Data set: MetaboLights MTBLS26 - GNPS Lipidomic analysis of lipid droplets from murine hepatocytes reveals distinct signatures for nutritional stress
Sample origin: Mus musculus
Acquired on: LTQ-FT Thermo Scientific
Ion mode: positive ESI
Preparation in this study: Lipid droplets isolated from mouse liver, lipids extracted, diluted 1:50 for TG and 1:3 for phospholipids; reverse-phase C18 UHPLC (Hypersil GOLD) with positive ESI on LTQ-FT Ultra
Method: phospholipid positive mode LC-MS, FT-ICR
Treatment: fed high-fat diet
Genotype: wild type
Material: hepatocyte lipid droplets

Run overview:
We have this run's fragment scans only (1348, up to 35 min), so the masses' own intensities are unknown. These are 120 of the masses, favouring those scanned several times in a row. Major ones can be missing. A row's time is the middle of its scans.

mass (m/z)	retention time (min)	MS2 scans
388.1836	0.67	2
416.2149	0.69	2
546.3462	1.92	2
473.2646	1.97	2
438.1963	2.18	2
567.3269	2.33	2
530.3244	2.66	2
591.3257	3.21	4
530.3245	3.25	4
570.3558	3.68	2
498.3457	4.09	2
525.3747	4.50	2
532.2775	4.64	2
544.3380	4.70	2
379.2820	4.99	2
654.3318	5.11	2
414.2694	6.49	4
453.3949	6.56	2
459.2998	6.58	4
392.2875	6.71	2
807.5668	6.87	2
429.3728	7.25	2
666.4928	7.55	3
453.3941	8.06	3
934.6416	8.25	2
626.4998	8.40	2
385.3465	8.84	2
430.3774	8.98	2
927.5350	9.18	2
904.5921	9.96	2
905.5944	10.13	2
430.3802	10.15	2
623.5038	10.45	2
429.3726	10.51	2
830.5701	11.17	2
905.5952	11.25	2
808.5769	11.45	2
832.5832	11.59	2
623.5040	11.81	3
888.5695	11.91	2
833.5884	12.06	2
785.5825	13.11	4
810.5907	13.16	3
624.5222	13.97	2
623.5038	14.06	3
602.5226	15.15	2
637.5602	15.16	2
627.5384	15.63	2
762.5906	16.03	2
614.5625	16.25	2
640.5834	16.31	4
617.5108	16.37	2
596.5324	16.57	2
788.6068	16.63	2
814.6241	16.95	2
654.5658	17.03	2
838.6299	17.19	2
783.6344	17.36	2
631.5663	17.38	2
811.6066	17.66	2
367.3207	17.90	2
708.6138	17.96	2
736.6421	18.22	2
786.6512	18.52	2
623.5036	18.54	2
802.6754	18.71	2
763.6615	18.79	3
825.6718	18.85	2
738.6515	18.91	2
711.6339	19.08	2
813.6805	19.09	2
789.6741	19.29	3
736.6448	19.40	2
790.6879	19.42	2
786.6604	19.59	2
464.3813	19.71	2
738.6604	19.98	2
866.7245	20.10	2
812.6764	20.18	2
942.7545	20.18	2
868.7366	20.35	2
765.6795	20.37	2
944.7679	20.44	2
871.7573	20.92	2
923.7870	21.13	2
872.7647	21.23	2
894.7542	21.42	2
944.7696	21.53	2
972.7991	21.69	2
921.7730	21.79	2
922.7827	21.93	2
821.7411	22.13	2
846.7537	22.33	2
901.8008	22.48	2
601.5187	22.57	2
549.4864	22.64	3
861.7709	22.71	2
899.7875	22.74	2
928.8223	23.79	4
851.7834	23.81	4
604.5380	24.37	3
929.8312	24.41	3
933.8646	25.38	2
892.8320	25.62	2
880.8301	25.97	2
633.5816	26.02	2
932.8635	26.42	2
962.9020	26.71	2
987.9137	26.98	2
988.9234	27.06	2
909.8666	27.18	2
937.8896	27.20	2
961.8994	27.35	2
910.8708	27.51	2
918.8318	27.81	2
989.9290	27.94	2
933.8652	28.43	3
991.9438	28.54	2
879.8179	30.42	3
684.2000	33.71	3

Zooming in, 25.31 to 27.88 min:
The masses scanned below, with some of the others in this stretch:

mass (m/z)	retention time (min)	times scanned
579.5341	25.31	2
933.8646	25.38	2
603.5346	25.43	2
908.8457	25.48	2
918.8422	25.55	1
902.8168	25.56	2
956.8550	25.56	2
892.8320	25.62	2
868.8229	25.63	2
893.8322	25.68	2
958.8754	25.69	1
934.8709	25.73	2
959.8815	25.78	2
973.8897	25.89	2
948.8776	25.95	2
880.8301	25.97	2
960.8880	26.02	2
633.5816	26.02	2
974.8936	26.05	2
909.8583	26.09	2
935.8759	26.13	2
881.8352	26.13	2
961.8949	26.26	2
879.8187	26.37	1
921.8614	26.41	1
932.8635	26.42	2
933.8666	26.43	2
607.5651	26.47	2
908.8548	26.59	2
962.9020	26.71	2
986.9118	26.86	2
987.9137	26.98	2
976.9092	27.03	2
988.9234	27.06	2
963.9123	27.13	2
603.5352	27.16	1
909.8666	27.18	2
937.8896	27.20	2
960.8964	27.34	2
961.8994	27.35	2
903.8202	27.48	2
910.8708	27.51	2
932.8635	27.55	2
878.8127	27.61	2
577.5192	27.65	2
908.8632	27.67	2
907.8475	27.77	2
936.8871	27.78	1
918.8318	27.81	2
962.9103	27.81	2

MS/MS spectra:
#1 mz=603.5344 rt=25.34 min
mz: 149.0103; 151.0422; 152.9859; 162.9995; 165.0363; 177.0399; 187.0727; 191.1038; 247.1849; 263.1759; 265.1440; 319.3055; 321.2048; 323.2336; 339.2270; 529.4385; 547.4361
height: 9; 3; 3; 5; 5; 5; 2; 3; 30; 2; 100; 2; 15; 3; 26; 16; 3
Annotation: Ion formula probably C39H71O4+.
Peaks: 265.1440 C15H21O4+; 321.2048 C19H29O4+

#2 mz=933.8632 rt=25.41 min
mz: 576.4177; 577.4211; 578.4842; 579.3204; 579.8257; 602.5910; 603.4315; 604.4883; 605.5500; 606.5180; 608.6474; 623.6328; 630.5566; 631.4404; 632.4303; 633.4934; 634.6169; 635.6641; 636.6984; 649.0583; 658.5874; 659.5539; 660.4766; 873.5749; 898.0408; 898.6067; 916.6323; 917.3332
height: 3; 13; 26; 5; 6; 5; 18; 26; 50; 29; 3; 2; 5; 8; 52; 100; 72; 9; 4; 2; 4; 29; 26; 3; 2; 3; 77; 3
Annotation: Ion formula probably C58H113N2O6+. This ion alone may not settle the call. Much of the strong signal is not assigned to this ion.

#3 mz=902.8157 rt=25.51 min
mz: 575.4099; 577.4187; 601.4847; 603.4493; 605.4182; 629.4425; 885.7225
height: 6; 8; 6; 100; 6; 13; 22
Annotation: Ion formula probably C57H108NO6+. Much of the strong signal is not assigned to this ion.

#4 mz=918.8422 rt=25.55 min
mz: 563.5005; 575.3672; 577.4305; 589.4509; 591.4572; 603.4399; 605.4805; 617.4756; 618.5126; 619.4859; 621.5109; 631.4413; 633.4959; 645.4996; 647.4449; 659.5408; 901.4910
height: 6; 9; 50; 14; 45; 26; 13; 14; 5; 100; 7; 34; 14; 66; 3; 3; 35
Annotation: Ion formula probably C58H112NO6+. A better scan would help confirm this. Much of the strong signal is not assigned to this ion.

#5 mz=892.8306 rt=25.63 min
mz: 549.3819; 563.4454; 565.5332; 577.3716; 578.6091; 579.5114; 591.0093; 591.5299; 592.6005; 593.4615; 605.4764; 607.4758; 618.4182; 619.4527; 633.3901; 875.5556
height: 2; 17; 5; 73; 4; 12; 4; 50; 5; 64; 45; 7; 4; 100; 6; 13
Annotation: Ion formula probably C56H110NO6+. Much of the strong signal is not assigned to this ion.

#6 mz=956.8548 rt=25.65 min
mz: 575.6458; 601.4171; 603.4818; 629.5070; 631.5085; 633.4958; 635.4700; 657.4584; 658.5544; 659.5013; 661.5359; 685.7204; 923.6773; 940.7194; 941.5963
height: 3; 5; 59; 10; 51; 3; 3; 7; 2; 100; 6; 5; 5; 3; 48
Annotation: Ion formula probably C61H114NO6+. A better scan would help confirm this. Much of the strong signal is not assigned to this ion.

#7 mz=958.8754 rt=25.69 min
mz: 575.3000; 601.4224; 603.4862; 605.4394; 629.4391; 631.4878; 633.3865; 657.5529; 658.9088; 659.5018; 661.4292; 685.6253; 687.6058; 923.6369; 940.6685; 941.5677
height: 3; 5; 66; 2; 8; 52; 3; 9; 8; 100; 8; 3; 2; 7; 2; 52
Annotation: Ion formula probably C61H116NO6+. A better scan would help confirm this. Much of the strong signal is not assigned to this ion.

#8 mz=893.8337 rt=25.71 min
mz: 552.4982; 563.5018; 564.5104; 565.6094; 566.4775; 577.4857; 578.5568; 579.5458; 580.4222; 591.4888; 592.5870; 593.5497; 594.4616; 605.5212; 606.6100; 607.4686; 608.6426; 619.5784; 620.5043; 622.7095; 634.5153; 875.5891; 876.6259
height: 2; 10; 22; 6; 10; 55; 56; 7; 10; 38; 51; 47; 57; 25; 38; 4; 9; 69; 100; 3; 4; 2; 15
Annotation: Ion formula probably C56H110NO6+. What was isolated is the M+1 isotope of that ion.

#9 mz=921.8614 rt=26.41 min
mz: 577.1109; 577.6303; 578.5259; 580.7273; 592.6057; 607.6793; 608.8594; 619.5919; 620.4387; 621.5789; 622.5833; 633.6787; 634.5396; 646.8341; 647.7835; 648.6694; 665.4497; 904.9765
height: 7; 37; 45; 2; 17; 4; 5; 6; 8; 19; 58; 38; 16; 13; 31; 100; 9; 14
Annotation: Ion formula probably C57H113N2O6+. This ion alone may not settle the call.
Peaks: 577.6303 C40H81O+; 592.6057 C39H78NO2+; 607.6793 C42H87O+; 621.5789 C40H77O4+; 648.6694 C43H86NO2+

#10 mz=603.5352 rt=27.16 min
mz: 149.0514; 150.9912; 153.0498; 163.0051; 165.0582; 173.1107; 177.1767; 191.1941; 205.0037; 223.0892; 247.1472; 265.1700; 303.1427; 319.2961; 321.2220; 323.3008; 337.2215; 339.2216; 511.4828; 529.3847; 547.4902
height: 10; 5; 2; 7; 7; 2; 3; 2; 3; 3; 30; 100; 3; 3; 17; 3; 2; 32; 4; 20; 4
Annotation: Ion formula probably C39H71O4+. Much of the strong signal is not assigned to this ion.

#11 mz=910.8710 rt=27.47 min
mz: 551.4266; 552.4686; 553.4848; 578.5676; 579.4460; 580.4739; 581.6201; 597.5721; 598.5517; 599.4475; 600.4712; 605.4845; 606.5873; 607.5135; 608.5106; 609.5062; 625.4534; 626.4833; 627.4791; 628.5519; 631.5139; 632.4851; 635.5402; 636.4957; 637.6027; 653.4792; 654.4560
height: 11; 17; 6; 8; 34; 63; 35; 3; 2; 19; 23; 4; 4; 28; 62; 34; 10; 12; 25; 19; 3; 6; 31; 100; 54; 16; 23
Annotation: Ion formula probably C57H114NO6+. What was isolated is the M+2 isotope of that ion.

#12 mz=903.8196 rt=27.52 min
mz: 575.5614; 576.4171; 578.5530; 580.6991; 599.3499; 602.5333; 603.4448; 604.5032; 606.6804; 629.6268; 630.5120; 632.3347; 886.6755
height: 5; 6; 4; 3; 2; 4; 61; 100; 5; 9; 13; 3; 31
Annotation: Ion formula probably C57H108NO6+. What was isolated is the M+1 isotope of that ion.

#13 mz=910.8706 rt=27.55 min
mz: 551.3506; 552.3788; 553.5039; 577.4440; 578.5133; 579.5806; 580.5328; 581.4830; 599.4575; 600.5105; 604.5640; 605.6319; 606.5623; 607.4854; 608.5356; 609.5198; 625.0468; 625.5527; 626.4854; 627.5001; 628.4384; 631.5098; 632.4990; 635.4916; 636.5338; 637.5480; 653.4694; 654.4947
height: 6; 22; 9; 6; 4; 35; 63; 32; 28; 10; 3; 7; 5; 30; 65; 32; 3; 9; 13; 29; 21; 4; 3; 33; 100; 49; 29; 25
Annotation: Ion formula probably C57H114NO6+. What was isolated is the M+2 isotope of that ion.

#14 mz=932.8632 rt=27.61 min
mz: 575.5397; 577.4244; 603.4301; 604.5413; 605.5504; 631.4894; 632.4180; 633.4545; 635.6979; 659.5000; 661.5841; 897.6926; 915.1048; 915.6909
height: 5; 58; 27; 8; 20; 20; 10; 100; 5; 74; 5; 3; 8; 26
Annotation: Ion formula probably C59H114NO6+. Much of the strong signal is not assigned to this ion.

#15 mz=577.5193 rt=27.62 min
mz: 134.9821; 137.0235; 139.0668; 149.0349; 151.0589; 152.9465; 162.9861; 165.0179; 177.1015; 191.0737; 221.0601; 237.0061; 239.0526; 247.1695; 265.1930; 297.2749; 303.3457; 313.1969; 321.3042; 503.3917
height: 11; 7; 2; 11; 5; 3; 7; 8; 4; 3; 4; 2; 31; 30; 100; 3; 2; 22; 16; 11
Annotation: Ion formula probably C37H69O4+.
Peaks: 137.0235 C7H5O3+; 247.1695 C16H23O2+; 265.1930 C20H25+

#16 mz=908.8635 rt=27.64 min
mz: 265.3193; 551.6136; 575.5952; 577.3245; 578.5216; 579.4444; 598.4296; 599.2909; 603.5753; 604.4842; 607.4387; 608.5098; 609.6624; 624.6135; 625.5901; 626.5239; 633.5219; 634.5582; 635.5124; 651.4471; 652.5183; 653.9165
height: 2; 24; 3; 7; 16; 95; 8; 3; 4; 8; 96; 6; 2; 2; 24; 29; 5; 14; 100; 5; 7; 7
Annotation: Ion formula probably C57H114NO6+. Much of the strong signal is not assigned to this ion.

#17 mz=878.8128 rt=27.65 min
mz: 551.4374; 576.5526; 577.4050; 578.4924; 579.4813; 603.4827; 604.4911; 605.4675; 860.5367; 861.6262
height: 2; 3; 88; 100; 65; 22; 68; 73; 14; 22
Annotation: Ion formula probably C55H108NO6+. A better scan would help confirm this. Much of the strong signal is not assigned to this ion.

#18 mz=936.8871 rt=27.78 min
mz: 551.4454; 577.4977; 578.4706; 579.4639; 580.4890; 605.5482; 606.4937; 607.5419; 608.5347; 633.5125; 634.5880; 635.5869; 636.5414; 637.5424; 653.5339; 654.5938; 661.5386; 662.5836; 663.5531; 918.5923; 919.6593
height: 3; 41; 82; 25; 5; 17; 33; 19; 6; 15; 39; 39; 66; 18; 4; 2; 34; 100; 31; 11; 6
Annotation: Ion formula probably C59H116NO6+. What was isolated is the M+2 isotope of that ion.

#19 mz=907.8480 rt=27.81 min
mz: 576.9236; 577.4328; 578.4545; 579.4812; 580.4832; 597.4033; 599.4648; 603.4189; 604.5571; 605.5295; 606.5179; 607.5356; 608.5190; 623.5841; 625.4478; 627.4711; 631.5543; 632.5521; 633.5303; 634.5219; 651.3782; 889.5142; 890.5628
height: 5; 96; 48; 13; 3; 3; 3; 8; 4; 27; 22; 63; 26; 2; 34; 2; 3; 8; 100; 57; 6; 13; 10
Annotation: Ion formula probably C57H112NO6+. What was isolated is the M+1 isotope of that ion.

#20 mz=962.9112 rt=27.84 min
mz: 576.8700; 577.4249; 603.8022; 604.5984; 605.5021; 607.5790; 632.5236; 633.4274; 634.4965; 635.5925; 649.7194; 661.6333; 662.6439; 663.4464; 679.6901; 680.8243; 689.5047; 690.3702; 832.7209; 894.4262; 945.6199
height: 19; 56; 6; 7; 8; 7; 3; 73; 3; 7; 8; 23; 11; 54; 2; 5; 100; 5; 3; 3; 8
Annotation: Ion formula probably C61H120NO6+. Much of the strong signal is not assigned to this ion.

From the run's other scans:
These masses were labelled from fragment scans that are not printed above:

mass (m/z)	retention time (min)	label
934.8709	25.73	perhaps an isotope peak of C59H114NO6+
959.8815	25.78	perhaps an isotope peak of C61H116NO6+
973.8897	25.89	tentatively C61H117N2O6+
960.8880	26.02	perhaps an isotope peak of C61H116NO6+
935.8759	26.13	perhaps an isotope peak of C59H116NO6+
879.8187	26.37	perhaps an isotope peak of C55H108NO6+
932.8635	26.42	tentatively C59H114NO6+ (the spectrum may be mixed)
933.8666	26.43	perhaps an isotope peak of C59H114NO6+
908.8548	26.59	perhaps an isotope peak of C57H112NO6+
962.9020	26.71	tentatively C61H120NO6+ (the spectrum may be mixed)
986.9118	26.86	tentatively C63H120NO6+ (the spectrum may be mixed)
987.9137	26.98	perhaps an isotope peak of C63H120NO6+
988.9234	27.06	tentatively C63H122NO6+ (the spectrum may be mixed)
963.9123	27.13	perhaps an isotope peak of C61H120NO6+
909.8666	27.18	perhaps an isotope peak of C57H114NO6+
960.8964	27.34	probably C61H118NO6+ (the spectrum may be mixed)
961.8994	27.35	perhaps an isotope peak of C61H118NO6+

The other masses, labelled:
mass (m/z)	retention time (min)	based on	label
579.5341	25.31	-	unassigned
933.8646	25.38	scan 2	tentatively C58H113N2O6+ (the spectrum may be mixed)
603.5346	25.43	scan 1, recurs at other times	tentatively C39H71O4+ (perhaps background, or a peak's tail)
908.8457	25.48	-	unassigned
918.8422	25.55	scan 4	tentatively C58H112NO6+ (the spectrum may be mixed)
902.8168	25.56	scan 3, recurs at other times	tentatively C57H108NO6+ (the spectrum may be mixed) (perhaps background, or a peak's tail)
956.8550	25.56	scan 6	tentatively C61H114NO6+ (the spectrum may be mixed)
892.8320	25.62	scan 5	tentatively C56H110NO6+ (the spectrum may be mixed)
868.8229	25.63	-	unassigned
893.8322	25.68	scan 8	perhaps an isotope peak of C56H110NO6+
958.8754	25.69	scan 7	tentatively C61H116NO6+ (the spectrum may be mixed)
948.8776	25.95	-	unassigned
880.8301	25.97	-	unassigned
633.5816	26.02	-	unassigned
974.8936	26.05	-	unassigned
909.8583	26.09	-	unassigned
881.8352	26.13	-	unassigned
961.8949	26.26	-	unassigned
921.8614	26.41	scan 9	tentatively C57H113N2O6+
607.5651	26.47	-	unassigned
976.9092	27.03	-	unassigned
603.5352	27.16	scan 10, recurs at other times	tentatively C39H71O4+ (the spectrum may be mixed) (perhaps background, or a peak's tail)
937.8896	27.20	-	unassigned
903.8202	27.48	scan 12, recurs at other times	perhaps an isotope peak of C57H108NO6+ (perhaps background, or a peak's tail)
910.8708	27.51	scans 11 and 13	perhaps an isotope peak of C57H114NO6+
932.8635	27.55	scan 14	tentatively C59H114NO6+ (the spectrum may be mixed)
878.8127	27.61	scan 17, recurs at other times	tentatively C55H108NO6+ (the spectrum may be mixed) (perhaps background, or a peak's tail)
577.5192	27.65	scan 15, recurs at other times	tentatively C37H69O4+ (perhaps background, or a peak's tail)
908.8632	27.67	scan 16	tentatively C57H114NO6+ (the spectrum may be mixed)
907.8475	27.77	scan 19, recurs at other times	perhaps an isotope peak of C57H112NO6+ (perhaps background, or a peak's tail)
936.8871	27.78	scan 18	perhaps an isotope peak of C59H116NO6+
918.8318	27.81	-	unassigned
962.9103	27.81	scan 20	tentatively C61H120NO6+ (the spectrum may be mixed)